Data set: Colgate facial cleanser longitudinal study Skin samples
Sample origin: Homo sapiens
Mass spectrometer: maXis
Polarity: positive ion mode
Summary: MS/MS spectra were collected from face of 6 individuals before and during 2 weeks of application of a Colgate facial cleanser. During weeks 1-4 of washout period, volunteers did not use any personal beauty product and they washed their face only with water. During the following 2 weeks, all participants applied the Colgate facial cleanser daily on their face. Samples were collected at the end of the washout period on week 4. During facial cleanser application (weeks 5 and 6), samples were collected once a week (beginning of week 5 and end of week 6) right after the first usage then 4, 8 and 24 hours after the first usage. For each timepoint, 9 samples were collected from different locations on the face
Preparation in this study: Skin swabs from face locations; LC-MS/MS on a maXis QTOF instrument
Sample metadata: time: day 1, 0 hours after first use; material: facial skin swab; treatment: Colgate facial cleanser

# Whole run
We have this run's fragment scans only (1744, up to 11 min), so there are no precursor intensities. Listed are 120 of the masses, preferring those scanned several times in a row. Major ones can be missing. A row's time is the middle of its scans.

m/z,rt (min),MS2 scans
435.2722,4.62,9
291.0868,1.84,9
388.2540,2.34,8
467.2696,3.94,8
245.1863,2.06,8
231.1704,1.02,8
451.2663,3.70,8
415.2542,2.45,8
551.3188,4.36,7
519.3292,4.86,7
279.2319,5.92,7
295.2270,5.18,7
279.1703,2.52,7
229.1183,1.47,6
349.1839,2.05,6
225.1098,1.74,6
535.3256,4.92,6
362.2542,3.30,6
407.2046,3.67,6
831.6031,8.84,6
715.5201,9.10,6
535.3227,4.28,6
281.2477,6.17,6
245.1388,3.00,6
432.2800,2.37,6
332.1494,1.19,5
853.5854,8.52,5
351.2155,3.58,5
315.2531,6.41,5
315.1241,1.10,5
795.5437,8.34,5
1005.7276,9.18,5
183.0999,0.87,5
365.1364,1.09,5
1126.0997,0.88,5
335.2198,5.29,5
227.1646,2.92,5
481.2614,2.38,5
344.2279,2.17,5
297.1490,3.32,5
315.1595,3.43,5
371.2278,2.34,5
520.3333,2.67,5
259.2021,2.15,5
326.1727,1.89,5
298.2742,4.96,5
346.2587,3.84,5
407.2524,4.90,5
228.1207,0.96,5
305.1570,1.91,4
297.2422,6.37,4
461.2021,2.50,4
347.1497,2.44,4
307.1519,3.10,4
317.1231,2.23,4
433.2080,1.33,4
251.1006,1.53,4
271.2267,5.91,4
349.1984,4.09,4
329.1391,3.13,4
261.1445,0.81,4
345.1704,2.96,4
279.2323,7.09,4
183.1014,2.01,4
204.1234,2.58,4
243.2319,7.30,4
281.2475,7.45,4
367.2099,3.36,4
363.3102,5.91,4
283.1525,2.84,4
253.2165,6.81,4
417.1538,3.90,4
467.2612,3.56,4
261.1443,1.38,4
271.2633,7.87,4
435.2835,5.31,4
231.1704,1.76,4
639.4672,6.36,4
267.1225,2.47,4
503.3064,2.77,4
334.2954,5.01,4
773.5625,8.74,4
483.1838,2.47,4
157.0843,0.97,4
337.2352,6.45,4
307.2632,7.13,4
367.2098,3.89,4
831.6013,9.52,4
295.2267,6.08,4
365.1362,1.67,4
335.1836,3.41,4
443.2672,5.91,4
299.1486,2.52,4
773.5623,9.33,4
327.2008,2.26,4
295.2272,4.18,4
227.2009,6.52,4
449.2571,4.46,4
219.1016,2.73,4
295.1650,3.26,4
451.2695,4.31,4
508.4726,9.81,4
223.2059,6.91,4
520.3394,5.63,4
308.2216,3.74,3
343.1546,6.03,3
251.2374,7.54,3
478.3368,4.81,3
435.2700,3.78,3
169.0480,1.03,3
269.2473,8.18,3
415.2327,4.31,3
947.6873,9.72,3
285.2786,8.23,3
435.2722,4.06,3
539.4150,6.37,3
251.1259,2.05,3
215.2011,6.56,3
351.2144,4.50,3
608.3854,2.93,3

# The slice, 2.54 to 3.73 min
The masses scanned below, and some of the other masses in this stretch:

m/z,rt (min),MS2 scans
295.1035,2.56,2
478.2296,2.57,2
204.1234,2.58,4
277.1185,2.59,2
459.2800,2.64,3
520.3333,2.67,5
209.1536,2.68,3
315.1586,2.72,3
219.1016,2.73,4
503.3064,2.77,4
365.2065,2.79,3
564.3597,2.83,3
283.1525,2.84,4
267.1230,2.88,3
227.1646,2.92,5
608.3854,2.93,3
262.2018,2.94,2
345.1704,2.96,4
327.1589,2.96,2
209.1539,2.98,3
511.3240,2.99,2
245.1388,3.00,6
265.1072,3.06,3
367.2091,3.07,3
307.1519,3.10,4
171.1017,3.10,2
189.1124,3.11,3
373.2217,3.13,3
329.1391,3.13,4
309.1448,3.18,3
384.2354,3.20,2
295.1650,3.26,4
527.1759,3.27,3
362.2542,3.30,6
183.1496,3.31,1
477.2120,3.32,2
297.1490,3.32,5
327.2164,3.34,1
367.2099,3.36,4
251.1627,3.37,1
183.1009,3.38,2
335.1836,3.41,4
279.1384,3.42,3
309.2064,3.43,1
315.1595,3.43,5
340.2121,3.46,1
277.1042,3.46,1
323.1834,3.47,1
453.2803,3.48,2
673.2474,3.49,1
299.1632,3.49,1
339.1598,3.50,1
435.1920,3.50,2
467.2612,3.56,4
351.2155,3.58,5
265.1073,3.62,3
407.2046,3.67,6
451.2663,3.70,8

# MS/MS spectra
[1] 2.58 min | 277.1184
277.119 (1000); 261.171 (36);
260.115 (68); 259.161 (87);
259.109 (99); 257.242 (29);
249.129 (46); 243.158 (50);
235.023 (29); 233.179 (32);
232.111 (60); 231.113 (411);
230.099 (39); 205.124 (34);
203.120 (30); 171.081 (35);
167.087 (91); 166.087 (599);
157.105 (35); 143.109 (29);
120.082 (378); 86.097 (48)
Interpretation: C14H17N2O4+; most likely C14H16N2O4 as [M+H]+. No structure assigned.
Candidates, with the chance of each:
Glutamylphenylalanine, NC(CCC(=O)NC(Cc1ccccc1)C(=O)O)C(=O)O as [M+H-H2O]+: 9%
CC1NC(=O)COC(=O)C(Cc2ccccc2)NC1=O as [M+H]+ (in silico): 3%
other: 88%
Fragment ions:
86.097 C5H12N+
166.087 C9H12NO2+
171.081 C12H11O+
231.113 C13H15N2O2+ (loss of CH2O2)
260.115 C14H16N2O3+•
277.119 C14H17N2O4+ precursor

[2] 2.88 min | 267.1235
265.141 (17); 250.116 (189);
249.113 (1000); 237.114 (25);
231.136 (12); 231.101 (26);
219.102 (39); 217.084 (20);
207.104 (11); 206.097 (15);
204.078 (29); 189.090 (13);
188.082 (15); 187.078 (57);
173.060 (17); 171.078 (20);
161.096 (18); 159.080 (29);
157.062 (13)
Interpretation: Ion formula C14H19O5+; adduct and structure open. May be an in-source fragment.
Fragment ions:
249.113 C14H17O4+ (loss of H2O)

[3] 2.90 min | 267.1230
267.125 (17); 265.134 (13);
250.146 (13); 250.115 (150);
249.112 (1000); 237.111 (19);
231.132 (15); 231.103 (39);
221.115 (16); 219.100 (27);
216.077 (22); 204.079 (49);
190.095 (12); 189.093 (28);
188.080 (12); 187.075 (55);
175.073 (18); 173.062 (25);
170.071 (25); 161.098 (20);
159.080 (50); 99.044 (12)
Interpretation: Ion formula C14H19O5+; adduct and structure open. May be an in-source fragment.
Fragment ions:
159.080 C11H11O+
187.075 C12H11O2+
249.112 C14H17O4+ (loss of H2O)
267.125 C14H19O5+ precursor

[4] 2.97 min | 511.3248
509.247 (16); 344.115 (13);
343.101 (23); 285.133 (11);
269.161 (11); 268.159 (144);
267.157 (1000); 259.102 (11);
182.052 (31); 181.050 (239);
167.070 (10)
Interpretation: Ion formula C26H48NaO8+; adduct and structure open.
Fragment ions:
181.050 C9H9O4+
267.157 C13H24NaO4+

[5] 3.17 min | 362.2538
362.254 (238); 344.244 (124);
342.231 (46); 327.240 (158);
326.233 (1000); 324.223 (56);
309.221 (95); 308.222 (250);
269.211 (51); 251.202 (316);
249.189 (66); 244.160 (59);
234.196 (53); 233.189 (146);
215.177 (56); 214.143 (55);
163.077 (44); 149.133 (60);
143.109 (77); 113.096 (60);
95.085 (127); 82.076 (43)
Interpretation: C18H36NO6+; most likely C18H35NO6 as [M+H]+. No structure assigned. Likely class: Carboxylic acids and derivatives.
Candidates for C18H35NO6 [M+H]+, with the chance of each:
O=C(O)CNC(=O)CCCCCCCC(O)C(O)CCCCCCO (in silico): 17%
other: 83%
Fragment ions:
95.085 C7H11+
113.096 C7H13O+
149.133 C11H17+
233.189 C16H25O+
251.202 C16H27O2+
269.211 C16H29O3+ (loss of C2H7NO3)
308.222 C18H30NO3+ (loss of 3 H2O)
326.233 C18H32NO4+ (loss of 2 H2O)
344.244 C18H34NO5+ (loss of H2O)
362.254 C18H36NO6+ precursor

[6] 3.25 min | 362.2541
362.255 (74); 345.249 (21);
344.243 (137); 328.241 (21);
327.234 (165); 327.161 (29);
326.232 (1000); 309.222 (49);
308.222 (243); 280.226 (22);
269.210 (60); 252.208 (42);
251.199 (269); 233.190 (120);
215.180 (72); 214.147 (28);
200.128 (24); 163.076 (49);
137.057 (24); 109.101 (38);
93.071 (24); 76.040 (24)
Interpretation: C18H36NO6+; most likely C18H35NO6 as [M+H]+. No structure assigned.
Candidates for C18H35NO6 [M+H]+, with the chance of each:
O=C(O)CNC(=O)CCCCCCCC(O)C(O)CCCCCCO (in silico): 17%
other: 83%
Fragment ions:
163.076 C10H11O2+
215.180 C16H23+
233.190 C16H25O+
308.222 C18H30NO3+ (loss of 3 H2O)
326.232 C18H32NO4+ (loss of 2 H2O)
344.243 C18H34NO5+ (loss of H2O)
362.255 C18H36NO6+ precursor

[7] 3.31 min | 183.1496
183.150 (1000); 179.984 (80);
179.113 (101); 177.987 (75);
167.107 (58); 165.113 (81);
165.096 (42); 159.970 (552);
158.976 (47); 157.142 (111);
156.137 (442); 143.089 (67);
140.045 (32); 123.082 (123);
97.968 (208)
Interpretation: Ion formula C10H19N2O+; adduct and structure open. This scan alone may not settle the call.

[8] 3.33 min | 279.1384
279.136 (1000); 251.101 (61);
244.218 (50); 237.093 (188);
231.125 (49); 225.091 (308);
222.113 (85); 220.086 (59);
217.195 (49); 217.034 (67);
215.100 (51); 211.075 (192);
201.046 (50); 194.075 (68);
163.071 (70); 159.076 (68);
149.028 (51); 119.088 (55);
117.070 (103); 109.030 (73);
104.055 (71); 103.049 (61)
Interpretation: Losses from the precursor: C5H8 to 211.075. Fragments with one fitting formula: 159.076 C6H11N2O3+, 117.070 C9H9+. No formula scored well. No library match.

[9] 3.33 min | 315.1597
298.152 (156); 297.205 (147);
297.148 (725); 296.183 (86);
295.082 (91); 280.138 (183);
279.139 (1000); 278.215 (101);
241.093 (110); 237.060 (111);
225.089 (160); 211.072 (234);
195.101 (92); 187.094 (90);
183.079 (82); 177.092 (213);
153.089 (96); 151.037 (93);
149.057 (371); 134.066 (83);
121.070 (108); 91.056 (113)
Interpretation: Ion formula C19H23O4+; adduct and structure open.
Fragment ions:
177.092 C11H13O2+
195.101 C11H15O3+
279.139 C19H19O2+ (loss of 2 H2O)
297.148 C19H21O3+ (loss of H2O)

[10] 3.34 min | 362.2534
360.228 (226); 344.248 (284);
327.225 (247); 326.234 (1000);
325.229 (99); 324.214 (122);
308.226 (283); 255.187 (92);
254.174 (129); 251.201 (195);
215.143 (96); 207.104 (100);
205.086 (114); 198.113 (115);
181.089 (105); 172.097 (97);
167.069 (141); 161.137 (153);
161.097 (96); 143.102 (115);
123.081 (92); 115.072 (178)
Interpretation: Ion formula probably C18H36NO6+.

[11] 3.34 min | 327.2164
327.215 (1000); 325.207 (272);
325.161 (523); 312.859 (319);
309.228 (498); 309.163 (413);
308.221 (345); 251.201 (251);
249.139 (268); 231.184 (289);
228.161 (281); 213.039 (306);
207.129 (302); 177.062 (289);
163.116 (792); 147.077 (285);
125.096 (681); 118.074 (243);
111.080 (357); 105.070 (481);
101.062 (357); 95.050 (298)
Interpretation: Fragments with one fitting formula: 105.070 C8H9+. No formula scored well. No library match.

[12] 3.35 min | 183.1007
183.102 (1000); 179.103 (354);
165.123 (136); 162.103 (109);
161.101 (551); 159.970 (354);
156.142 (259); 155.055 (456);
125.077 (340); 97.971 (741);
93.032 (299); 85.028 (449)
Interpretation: Ion formula probably C10H15O3+. This scan alone may not settle the call.

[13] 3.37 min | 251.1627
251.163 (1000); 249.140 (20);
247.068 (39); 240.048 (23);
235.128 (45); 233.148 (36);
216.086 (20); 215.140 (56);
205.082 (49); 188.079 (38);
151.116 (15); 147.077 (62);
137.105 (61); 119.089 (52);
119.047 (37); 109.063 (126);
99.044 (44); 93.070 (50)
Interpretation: Fragments with one fitting formula: 147.077 C5H11N2O3+, 99.044 C5H7O2+, 93.070 C7H9+. No formula scored well. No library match.

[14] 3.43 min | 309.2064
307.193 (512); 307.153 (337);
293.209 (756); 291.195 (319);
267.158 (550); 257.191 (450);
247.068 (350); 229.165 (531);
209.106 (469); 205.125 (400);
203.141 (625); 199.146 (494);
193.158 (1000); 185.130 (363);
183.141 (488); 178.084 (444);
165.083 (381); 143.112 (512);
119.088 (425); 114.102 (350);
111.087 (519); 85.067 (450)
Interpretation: Ion formula probably C18H29O4+. Some main peaks are unassigned, so the spectrum may be mixed.

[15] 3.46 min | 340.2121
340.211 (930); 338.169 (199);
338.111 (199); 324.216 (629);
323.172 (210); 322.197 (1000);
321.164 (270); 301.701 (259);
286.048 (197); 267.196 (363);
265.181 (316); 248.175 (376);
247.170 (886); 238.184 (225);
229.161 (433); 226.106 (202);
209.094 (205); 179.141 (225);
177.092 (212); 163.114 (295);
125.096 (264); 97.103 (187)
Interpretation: Ion formula probably C18H30NO5+.

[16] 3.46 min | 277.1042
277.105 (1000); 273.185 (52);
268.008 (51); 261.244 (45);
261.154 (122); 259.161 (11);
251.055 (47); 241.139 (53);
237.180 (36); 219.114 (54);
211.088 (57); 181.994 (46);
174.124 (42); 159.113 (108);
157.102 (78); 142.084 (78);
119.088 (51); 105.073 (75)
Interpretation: Ion formula probably C13H18NaO5+. This scan alone may not settle the call.

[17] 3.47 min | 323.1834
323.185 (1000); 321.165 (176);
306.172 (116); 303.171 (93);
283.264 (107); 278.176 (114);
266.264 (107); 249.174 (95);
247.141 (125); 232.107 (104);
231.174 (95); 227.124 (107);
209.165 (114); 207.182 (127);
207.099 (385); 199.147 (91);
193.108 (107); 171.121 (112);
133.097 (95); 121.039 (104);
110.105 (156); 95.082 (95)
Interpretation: Ion formula probably C16H28NaO5+. Another ion of the same compound would help confirm this.

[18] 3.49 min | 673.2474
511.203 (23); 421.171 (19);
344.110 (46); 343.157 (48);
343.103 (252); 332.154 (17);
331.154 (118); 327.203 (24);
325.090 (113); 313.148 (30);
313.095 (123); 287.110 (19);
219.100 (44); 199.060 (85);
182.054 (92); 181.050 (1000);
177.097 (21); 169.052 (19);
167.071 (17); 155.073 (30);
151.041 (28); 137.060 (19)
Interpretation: Ion formula probably C34H41O14+.
Fragment ions:
181.050 C9H9O4+
199.060 C9H11O5+
331.154 C19H23O5+
343.103 C15H19O9+

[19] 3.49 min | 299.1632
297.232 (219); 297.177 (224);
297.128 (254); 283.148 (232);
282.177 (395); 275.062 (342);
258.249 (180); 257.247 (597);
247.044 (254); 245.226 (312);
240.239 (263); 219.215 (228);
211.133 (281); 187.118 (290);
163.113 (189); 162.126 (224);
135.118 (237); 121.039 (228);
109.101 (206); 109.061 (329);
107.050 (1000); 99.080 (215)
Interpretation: Ion formula C19H23O3+; adduct and structure open. This scan alone may not settle the call. Some main peaks are unassigned, so the spectrum may be mixed.

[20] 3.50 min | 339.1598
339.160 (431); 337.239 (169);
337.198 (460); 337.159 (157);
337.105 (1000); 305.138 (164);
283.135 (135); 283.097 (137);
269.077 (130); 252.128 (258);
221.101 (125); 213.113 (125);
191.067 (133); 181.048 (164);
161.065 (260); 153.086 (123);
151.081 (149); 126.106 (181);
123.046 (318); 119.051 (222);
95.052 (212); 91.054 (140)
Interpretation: Losses from the precursor: C4H8 to 283.097. Fragments with one fitting formula: 91.054 C7H7+. No formula scored well. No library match.

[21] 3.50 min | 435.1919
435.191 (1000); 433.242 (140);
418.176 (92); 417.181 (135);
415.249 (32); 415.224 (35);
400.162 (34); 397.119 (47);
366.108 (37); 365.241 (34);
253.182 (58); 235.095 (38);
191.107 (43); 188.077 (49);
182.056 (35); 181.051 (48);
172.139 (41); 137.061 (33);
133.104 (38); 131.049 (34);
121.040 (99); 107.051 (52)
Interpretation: Ion formula probably C25H27N2O5+.

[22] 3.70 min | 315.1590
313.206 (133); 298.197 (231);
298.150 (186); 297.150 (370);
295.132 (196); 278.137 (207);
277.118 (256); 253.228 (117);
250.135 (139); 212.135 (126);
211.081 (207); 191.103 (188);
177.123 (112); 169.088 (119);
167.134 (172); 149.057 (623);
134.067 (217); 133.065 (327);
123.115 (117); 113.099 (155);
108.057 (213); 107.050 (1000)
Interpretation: C19H23O4+; most likely C19H22O4 as [M+H]+. No structure assigned. Some main peaks are unassigned, so the spectrum may be mixed.

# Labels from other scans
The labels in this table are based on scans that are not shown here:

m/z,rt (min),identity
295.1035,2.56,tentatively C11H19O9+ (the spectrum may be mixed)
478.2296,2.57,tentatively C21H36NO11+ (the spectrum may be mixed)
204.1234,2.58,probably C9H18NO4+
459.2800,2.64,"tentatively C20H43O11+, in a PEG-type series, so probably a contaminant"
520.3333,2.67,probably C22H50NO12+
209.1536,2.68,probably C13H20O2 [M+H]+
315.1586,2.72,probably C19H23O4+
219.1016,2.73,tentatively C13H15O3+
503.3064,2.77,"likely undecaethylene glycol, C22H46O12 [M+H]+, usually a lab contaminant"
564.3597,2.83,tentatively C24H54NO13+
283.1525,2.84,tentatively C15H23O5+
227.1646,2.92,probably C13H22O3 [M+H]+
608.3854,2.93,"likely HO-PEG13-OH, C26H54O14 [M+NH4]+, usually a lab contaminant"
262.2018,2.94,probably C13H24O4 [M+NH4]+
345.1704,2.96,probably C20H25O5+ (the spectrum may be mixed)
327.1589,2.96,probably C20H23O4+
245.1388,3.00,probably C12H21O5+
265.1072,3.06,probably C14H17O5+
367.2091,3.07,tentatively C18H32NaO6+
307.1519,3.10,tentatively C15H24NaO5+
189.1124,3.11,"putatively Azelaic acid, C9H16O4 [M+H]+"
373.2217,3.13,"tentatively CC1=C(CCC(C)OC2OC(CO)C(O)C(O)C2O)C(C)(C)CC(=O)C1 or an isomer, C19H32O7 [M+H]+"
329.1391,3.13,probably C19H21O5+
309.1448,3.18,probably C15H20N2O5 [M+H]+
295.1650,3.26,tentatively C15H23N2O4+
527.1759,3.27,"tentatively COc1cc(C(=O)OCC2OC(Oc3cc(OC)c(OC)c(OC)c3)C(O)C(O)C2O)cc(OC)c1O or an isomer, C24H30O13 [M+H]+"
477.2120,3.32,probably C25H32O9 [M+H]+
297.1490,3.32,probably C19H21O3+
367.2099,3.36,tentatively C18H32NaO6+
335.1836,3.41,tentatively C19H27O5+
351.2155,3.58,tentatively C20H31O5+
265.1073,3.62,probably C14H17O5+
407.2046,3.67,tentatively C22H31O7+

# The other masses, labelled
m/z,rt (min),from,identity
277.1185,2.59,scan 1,probably C14H16N2O4 [M+H]+
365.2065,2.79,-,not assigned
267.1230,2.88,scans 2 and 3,probably C14H19O5+
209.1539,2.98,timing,probably [M+H-H2O]+ of the molecule that gives 227.1646 (C13H22O3)
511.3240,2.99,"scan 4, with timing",probably [2M+Na]+ of the molecule that gives 262.2018 (C13H24O4)
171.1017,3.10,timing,probably [M+H-H2O]+ of the molecule that gives 189.1124 (putatively Azelaic acid)
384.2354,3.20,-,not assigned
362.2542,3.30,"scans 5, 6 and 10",probably C18H35NO6 [M+H]+
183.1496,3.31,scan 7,probably C10H19N2O+
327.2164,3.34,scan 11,not assigned
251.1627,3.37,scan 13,not assigned
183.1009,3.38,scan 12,tentatively C10H15O3+
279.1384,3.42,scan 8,not assigned
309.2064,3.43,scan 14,tentatively C18H29O4+ (the spectrum may be mixed)
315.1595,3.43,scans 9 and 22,probably C19H22O4 [M+H]+ (the spectrum may be mixed)
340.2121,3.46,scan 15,tentatively C18H30NO5+
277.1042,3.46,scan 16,tentatively C13H18NaO5+
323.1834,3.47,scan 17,tentatively C16H28NaO5+
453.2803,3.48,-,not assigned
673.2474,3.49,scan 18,tentatively C34H41O14+
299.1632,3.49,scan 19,probably C19H23O3+ (the spectrum may be mixed)
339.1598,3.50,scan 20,not assigned
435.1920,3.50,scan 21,tentatively C25H27N2O5+
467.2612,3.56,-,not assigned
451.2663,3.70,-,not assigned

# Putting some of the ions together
- At 2.92 min, 2 masses probably come from one molecule, C13H22O3: 227.1646 [M+H]+ and 209.1539 [M+H-H2O]+.
- At 2.94 min, 2 masses probably come from one molecule, C13H24O4: 262.2018 [M+NH4]+ and 511.3240 [2M+Na]+.
- At 3.11 min, 2 masses probably come from one molecule, putatively Azelaic acid (C9H16O4): 189.1124 [M+H]+ and 171.1017 [M+H-H2O]+.